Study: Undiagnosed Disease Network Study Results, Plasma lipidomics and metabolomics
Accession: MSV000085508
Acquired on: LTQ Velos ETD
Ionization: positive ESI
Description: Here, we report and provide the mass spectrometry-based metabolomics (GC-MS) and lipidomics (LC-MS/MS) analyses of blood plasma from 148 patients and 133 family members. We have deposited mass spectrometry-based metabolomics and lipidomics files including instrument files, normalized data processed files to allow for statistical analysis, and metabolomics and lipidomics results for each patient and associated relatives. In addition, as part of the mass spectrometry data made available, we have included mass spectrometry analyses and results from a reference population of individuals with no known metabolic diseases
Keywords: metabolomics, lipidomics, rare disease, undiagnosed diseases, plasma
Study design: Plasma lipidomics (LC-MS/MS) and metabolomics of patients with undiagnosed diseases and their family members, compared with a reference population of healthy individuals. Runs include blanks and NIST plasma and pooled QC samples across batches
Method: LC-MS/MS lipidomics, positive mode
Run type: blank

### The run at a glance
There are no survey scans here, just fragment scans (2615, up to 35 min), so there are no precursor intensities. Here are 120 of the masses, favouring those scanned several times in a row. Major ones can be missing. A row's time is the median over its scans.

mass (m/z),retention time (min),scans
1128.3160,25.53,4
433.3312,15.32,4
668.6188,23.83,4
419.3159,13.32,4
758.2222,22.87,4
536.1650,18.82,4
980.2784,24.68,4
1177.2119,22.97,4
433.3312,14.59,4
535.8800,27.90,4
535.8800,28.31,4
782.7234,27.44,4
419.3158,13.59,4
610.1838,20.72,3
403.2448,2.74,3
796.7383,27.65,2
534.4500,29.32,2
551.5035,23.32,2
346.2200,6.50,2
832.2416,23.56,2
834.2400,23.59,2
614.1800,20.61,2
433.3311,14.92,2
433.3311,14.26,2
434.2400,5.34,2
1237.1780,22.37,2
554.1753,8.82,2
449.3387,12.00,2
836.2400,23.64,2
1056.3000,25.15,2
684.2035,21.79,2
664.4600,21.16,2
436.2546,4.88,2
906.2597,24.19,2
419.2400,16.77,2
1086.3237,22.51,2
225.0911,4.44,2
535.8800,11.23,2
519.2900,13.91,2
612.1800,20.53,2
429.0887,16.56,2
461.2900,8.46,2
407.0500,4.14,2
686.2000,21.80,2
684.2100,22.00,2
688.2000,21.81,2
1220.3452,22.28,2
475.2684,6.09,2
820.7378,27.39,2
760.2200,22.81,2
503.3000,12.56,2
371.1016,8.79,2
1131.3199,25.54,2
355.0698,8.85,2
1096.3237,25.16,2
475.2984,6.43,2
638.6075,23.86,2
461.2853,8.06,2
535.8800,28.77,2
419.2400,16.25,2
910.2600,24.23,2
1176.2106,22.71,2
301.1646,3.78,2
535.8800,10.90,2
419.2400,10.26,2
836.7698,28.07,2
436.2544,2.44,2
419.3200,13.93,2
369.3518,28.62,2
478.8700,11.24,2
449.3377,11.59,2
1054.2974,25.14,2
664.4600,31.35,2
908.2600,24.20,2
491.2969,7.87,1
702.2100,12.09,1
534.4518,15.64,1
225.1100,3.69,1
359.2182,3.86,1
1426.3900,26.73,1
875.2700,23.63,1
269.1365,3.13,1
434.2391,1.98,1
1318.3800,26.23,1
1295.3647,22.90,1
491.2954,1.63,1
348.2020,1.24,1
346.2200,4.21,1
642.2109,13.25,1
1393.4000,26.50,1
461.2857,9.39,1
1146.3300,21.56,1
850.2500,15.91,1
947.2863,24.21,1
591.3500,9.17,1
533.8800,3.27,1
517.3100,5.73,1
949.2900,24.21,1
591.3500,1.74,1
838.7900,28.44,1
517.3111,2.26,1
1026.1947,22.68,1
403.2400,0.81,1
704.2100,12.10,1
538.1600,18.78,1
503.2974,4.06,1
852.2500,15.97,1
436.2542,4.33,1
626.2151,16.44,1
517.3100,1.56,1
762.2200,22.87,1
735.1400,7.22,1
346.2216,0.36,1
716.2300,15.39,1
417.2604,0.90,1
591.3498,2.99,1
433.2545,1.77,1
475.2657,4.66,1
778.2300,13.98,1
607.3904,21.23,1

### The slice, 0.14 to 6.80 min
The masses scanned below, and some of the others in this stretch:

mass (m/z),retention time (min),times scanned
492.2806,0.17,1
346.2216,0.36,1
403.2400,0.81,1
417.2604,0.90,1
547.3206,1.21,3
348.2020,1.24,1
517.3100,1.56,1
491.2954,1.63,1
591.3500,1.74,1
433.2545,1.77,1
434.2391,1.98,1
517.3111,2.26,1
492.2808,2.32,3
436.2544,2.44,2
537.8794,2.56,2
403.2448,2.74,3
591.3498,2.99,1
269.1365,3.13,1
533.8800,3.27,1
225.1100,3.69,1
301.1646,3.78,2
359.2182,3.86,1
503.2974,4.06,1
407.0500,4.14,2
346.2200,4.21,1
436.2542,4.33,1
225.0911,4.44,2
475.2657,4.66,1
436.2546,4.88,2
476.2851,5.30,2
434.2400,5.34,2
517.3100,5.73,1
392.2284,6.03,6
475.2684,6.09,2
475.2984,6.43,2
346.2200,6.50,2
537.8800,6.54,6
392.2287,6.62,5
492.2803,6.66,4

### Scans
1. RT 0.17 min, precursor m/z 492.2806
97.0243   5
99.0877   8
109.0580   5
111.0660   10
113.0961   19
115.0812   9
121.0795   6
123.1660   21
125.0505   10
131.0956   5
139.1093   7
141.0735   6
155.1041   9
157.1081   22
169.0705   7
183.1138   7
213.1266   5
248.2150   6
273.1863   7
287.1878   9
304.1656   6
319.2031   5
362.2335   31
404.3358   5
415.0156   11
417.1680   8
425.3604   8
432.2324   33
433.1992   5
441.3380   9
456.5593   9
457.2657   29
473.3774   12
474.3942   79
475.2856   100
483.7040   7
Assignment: Fragments with one fitting formula: 157.1081 C6H13N4O+, 113.0961 C7H13O+. Formula: undetermined. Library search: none.

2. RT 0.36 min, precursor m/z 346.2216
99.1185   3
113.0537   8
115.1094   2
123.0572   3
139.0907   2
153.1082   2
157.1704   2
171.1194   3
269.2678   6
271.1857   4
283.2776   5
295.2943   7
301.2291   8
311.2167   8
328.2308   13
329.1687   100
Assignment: The ion is C17H32NO6+. This scan alone may not settle the call. Much of the strong signal is not assigned to this ion.

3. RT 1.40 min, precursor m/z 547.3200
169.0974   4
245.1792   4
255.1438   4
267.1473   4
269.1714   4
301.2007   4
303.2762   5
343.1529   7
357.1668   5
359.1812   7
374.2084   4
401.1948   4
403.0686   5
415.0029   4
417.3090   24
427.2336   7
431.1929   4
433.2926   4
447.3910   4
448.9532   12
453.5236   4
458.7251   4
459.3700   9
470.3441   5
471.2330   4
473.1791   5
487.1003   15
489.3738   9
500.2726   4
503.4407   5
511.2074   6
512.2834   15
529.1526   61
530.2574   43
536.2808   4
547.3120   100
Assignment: Losses from the precursor: H2O + NH3 to 512.2834. Fragments with one fitting formula: 169.0974 C8H13N2O2+. Formula: undetermined. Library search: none.

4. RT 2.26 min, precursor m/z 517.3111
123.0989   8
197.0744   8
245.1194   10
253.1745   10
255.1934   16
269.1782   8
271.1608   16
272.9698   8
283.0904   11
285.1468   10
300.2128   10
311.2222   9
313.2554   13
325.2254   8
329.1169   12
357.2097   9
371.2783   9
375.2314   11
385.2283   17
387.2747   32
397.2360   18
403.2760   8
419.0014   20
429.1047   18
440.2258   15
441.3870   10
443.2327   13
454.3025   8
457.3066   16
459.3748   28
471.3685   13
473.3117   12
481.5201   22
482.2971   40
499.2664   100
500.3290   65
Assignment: Ion formula probably C25H45N2O9+. This ion alone may not settle the call.

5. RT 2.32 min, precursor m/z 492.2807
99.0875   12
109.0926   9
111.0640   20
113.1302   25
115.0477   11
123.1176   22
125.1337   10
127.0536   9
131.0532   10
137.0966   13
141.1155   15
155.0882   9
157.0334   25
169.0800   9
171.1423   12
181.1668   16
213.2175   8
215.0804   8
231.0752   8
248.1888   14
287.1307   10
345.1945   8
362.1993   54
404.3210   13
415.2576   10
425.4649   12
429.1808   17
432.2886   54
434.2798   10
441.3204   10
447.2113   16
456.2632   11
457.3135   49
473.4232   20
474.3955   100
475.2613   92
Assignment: Ion formula probably C23H42NO10+. This scan alone may not settle the call.

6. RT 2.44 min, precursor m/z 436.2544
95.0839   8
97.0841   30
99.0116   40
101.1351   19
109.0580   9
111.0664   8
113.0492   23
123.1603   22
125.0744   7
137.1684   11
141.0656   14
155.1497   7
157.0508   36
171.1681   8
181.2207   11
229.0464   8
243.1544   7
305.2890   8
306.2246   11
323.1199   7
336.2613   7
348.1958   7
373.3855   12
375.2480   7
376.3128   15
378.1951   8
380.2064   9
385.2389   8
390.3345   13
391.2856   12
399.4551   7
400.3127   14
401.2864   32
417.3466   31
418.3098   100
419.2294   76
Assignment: Losses from the precursor: NH3 to 419.2294. Fragments with one fitting formula: 157.0508 C8H5N4+, 141.0656 C6H9N2O2+, 111.0664 C4H7N4+. Formula: undetermined. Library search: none.

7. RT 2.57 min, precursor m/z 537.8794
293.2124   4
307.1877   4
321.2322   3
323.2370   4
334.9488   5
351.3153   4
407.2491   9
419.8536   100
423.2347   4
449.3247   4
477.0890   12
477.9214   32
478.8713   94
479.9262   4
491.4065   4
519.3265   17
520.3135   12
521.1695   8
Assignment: Likely inorganic or metal-containing ion. This scan alone may not settle the call.

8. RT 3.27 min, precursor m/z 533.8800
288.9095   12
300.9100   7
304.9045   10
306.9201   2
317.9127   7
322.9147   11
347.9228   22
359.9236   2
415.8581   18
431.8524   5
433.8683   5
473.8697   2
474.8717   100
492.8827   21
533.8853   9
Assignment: Likely inorganic or metal-containing ion.

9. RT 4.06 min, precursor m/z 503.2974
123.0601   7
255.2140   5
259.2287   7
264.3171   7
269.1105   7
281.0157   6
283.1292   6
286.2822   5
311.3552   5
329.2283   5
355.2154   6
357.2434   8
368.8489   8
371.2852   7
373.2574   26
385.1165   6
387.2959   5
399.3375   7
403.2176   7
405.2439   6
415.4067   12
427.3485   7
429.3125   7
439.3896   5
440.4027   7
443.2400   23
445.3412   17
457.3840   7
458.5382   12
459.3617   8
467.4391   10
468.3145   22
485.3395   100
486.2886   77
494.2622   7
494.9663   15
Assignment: Ion formula probably C27H44NaO7+.

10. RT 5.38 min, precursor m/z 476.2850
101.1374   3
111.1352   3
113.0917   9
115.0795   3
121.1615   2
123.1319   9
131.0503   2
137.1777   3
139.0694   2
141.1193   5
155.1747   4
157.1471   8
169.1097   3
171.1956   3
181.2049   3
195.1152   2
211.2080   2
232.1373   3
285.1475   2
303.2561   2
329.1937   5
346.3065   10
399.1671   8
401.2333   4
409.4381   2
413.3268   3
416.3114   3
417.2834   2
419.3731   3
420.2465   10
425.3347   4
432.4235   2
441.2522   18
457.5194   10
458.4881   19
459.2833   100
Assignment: Ion formula probably C23H42NO9+. This scan alone may not settle the call.

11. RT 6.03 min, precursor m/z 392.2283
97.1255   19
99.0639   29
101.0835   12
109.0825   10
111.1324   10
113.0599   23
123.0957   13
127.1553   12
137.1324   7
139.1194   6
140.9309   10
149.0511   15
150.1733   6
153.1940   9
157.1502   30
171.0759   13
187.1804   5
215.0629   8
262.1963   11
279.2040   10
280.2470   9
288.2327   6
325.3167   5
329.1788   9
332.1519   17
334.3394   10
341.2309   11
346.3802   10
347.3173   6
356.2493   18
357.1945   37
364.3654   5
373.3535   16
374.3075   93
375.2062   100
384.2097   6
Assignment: Fragments with one fitting formula: 137.1324 C10H17+, 113.0599 C6H9O2+. Formula: undetermined. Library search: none.

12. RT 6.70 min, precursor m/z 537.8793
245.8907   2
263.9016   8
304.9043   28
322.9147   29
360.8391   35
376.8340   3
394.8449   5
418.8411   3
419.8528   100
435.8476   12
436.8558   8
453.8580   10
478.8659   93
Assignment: Likely inorganic or metal-containing ion.

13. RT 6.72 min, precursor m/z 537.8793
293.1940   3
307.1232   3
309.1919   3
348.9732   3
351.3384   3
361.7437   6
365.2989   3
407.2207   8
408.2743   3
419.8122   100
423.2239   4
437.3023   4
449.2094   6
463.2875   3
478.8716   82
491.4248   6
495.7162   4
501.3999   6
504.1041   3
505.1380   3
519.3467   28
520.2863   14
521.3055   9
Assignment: Likely inorganic or metal-containing ion. This scan alone may not settle the call.

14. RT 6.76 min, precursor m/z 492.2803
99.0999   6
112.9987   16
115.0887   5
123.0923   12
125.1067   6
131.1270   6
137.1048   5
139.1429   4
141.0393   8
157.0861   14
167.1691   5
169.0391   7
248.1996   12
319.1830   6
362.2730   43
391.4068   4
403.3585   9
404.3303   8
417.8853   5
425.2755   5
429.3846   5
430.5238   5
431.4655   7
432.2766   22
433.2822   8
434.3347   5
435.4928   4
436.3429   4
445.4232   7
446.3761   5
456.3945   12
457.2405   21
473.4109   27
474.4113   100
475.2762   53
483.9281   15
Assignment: The ion is C23H42NO10+. This scan alone may not settle the call.

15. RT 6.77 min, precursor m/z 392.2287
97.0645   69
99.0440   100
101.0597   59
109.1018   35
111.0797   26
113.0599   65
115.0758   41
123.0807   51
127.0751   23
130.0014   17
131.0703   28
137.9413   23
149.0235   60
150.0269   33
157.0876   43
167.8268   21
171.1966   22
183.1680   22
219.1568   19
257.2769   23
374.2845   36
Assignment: Fragments with one fitting formula: 123.0807 C8H11O+, 113.0599 C6H9O2+, 101.0597 C5H9O2+, 99.0440 C5H7O2+, 97.0645 C6H9O+. Formula: undetermined. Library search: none.

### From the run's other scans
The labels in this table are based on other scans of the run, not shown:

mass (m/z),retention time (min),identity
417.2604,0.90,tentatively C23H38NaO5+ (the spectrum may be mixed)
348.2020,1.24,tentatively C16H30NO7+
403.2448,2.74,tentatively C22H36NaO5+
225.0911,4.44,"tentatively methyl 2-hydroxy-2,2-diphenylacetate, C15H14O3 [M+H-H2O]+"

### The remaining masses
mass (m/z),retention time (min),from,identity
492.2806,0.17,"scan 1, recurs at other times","unlabelled (perhaps background, or a peak's tail)"
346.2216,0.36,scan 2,probably C17H32NO6+ (the spectrum may be mixed)
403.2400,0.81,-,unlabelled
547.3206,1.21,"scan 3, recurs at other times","unlabelled (perhaps background, or a peak's tail)"
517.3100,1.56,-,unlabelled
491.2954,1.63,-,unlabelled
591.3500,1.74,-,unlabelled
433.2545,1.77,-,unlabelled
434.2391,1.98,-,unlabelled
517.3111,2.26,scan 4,tentatively C25H45N2O9+
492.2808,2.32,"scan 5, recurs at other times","tentatively C23H42NO10+ (perhaps background, or a peak's tail)"
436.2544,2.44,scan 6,unlabelled
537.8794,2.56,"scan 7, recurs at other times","probably an inorganic or metal-containing ion (perhaps background, or a peak's tail)"
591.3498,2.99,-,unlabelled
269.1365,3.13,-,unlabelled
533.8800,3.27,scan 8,probably an inorganic or metal-containing ion
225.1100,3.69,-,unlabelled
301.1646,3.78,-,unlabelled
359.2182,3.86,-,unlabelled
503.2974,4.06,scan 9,tentatively C27H44NaO7+
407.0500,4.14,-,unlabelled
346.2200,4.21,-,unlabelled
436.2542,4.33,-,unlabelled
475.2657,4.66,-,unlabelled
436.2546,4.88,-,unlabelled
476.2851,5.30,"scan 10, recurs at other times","tentatively C23H42NO9+ (perhaps background, or a peak's tail)"
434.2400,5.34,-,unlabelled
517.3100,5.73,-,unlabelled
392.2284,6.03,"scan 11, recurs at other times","unlabelled (perhaps background, or a peak's tail)"
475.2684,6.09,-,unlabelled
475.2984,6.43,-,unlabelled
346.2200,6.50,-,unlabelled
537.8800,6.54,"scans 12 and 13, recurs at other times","probably an inorganic or metal-containing ion (perhaps background, or a peak's tail)"
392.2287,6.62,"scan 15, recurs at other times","unlabelled (perhaps background, or a peak's tail)"
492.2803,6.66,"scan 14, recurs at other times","probably C23H42NO10+ (perhaps background, or a peak's tail)"